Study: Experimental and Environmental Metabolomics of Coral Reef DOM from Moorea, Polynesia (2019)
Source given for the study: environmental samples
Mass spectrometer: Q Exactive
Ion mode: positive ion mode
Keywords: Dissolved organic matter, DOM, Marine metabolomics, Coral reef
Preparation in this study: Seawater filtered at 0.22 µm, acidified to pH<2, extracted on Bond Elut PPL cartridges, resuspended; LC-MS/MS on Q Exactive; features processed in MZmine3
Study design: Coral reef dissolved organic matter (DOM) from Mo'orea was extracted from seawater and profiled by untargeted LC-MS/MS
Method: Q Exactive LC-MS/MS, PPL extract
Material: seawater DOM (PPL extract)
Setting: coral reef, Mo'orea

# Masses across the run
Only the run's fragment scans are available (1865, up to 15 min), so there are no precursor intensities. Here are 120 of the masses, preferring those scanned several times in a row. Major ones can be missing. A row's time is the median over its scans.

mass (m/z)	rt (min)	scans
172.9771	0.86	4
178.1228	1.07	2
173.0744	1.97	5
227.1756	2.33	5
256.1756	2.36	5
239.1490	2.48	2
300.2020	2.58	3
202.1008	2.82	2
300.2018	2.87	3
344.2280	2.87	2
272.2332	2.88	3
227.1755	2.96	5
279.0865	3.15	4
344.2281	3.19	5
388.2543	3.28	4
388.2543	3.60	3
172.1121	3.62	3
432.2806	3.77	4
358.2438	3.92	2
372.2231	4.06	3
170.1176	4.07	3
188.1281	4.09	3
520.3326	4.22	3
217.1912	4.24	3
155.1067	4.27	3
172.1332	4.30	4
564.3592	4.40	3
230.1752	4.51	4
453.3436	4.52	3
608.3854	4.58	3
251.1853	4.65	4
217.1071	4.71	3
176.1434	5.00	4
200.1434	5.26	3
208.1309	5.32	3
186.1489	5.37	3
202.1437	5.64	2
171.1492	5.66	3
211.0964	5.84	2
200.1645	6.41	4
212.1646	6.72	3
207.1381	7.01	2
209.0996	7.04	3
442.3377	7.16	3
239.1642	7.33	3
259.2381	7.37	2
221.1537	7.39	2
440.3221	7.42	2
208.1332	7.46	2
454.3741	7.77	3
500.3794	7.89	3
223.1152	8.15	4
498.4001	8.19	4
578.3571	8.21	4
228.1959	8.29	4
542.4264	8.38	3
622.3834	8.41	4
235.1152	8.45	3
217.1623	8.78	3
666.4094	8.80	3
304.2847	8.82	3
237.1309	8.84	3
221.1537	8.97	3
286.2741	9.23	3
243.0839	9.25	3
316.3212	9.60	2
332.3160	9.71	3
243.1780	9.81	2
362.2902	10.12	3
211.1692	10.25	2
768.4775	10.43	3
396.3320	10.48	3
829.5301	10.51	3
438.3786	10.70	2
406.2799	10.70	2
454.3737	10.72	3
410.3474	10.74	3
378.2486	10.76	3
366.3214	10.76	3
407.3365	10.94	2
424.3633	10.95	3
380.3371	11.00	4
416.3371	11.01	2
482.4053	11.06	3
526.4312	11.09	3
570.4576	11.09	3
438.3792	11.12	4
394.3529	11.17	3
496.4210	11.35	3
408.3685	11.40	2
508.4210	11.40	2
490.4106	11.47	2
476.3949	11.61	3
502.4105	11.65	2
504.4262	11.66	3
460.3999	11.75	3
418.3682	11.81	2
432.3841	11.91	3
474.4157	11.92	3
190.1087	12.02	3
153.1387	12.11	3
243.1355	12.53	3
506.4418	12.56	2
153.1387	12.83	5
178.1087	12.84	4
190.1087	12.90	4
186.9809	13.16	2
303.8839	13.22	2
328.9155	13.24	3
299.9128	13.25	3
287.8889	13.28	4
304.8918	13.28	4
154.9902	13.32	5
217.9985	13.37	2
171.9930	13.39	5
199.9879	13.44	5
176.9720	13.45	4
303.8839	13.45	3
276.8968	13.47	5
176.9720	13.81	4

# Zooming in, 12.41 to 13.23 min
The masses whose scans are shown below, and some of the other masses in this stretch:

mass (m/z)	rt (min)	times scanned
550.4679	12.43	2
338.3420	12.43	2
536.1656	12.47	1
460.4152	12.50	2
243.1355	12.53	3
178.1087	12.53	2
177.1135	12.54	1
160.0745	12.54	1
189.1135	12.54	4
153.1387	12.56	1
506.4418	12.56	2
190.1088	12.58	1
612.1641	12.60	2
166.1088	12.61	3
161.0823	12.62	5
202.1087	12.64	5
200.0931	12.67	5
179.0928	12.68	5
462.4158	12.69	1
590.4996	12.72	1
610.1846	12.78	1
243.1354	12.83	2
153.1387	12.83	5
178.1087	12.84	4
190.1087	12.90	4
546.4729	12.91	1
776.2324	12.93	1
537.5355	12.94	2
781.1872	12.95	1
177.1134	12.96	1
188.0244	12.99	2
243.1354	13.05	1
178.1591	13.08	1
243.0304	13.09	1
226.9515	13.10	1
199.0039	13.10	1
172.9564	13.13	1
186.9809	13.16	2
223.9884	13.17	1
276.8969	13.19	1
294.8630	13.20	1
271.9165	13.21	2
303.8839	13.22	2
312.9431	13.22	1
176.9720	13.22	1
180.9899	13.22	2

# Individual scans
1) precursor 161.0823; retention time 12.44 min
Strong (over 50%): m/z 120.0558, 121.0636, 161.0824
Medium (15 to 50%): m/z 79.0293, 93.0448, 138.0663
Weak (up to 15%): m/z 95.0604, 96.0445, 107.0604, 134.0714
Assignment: Fragment formulas: 134.0714 C7H8N3+, 120.0558 C6H6N3+, 93.0448 C5H5N2+, 79.0293 C4H3N2+. Composition C8H9N4+; not identified further. (p = 1.00)

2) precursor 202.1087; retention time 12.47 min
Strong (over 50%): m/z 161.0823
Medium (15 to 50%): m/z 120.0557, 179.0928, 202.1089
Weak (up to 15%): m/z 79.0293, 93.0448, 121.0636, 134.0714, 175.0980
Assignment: Peaks explained: 161.0823 C8H9N4+, 120.0557 C6H6N3+. Composition C10H12N5+; not identified further. (p = 0.99)

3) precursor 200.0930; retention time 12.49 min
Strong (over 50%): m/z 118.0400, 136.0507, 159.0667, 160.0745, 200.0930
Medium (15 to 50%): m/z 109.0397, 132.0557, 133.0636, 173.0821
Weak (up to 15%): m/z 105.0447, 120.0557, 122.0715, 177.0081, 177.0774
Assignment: Composition C10H10N5+; not identified further. (p = 0.93)

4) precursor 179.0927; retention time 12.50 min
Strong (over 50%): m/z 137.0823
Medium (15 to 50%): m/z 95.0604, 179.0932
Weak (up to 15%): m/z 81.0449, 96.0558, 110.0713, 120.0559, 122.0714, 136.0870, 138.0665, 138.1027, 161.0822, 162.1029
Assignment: Fragment formulas: 161.0822 C8H9N4+, 138.0665 C6H8N3O+, 137.0823 C6H9N4+, 110.0713 C5H8N3+, 95.0604 C5H7N2+, 81.0449 C4H5N2+. Composition C8H11N4O+; not identified further. (p = 0.96)

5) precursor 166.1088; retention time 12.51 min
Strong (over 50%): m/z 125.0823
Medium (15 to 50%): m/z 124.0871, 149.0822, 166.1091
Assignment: Composition C7H12N5+; not identified further. (p = 1.00)

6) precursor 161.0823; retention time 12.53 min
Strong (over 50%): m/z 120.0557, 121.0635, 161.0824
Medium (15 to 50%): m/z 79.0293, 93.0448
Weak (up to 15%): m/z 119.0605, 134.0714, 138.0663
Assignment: Peaks explained: 134.0714 C7H8N3+, 120.0557 C6H6N3+, 93.0448 C5H5N2+, 79.0293 C4H3N2+. Composition C8H9N4+; not identified further. (p = 1.00)

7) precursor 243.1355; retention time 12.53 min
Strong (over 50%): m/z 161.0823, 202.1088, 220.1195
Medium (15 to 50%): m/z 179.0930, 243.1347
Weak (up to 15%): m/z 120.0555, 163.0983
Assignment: Composition C12H15N6+; not identified further. Another ion of the same compound would help confirm this. (p = 0.97)

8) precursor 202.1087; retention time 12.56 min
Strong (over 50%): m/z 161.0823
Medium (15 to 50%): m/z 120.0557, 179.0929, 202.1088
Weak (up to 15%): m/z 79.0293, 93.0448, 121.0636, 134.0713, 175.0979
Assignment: Assigned ions: 161.0823 C8H9N4+, 120.0557 C6H6N3+, 93.0448 C5H5N2+, 79.0293 C4H3N2+. Composition C10H12N5+; not identified further. (p = 0.99)

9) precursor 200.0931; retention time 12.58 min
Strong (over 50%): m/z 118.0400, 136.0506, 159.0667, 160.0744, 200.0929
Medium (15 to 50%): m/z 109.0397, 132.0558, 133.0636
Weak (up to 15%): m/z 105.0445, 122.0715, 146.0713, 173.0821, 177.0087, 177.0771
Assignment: Peaks explained: 159.0667 C8H7N4+, 132.0558 C7H6N3+, 118.0400 C6H4N3+. Composition C10H10N5+; not identified further. (p = 0.93)

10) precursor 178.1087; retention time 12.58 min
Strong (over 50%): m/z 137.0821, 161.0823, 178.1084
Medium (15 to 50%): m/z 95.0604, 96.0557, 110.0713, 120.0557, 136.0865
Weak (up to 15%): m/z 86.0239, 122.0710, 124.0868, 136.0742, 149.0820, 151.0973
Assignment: Assigned product ions: 161.0823 C8H9N4+, 137.0821 C6H9N4+, 95.0604 C5H7N2+. Composition C8H12N5+; not identified further. (p = 1.00)

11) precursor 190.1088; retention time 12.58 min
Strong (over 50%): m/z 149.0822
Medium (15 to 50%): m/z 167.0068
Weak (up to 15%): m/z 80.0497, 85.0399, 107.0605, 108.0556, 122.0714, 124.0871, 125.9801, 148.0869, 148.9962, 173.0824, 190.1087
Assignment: Assigned ions: 149.0822 C7H9N4+, 108.0556 C5H6N3+. Composition C9H12N5+; not identified further. (p = 0.99)

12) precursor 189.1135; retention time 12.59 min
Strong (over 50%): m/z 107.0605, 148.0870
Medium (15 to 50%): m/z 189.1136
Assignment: Composition C10H13N4+; not identified further. (p = 0.99)

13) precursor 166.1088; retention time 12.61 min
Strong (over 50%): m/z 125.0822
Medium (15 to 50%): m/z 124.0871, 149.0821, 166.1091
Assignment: Fragments: 149.0821 C7H9N4+, 125.0822 C5H9N4+, 124.0871 C6H10N3+. Composition C7H12N5+; not identified further. (p = 1.00)

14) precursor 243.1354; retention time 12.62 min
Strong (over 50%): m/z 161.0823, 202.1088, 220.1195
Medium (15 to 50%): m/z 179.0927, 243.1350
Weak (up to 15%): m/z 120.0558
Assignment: Composition C12H15N6+; not identified further. Another ion of the same compound would help confirm this. (p = 0.97)

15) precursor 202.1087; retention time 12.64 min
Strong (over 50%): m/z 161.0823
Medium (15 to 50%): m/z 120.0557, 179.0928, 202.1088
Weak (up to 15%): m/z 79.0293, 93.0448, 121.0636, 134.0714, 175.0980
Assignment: Fragment formulas: 161.0823 C8H9N4+, 120.0557 C6H6N3+. Composition C10H12N5+; not identified further. (p = 0.99)

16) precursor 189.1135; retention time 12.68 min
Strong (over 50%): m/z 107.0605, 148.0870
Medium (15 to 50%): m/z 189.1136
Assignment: Assigned ions: 148.0870 C8H10N3+, 107.0605 C6H7N2+. Composition C10H13N4+; not identified further. (p = 0.99)

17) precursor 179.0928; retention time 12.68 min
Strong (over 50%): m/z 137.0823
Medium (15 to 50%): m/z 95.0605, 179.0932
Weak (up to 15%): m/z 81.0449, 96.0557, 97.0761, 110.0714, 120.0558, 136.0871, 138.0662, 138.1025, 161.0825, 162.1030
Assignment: Assigned product ions: 137.0823 C6H9N4+, 95.0605 C5H7N2+, 81.0449 C4H5N2+. Composition C8H11N4O+; not identified further. (p = 0.96)

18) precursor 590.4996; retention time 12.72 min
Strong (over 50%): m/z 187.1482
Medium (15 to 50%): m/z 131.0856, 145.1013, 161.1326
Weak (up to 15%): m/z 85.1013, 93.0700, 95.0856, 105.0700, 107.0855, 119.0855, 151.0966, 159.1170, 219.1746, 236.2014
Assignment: Assigned product ions: 187.1482 C14H19+, 161.1326 C12H17+, 145.1013 C11H13+, 131.0856 C10H11+. Ion C33H68NO7+; neutral C33H64O7, RDBE 2; structure open.

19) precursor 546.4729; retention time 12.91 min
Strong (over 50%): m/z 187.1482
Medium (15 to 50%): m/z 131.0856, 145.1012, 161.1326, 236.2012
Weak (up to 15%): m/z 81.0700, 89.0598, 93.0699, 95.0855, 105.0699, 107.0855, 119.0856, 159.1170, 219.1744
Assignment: Assigned product ions: 187.1482 C14H19+, 161.1326 C12H17+. Formula only (level 4): C31H60O6, [M+NH4]+.

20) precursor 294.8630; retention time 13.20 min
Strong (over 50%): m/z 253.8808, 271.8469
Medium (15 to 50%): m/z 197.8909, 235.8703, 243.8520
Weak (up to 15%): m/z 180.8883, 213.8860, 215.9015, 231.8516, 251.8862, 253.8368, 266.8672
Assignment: Likely inorganic or metal-containing ion. (p = 0.80)

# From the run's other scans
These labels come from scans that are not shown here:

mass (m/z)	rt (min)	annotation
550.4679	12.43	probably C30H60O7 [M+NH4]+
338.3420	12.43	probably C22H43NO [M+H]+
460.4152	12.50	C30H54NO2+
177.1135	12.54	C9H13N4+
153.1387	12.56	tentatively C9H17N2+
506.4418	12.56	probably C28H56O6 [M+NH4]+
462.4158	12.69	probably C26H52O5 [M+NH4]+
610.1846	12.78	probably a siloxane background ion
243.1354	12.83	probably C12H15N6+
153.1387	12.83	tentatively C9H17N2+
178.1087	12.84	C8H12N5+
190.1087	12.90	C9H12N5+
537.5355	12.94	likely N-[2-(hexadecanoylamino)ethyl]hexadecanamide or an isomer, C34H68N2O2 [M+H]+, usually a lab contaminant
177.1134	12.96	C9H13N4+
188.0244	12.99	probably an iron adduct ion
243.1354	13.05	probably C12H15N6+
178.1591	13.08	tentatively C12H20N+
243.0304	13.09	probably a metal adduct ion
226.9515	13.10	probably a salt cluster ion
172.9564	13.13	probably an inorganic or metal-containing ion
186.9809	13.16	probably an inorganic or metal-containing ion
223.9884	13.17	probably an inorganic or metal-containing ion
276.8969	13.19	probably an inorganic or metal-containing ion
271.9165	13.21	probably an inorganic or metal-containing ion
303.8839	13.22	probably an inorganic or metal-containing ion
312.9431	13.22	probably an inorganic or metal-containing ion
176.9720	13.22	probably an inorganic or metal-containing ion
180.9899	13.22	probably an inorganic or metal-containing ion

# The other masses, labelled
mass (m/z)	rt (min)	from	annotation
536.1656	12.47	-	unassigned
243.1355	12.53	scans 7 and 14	probably C12H15N6+
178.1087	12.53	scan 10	C8H12N5+
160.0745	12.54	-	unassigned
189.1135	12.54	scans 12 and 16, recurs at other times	C10H13N4+ (perhaps background, or a peak's tail)
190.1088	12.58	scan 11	C9H12N5+
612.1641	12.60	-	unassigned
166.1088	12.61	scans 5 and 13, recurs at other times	C7H12N5+ (perhaps background, or a peak's tail)
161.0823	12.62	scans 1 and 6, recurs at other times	C8H9N4+ (perhaps background, or a peak's tail)
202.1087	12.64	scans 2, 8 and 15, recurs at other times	C10H12N5+ (perhaps background, or a peak's tail)
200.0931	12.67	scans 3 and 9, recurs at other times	C10H10N5+ (perhaps background, or a peak's tail)
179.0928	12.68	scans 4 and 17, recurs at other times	C8H11N4O+ (perhaps background, or a peak's tail)
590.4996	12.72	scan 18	C33H68NO7+
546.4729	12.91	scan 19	probably C31H60O6 [M+NH4]+
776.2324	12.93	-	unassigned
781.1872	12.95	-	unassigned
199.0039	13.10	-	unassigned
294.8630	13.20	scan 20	probably an inorganic or metal-containing ion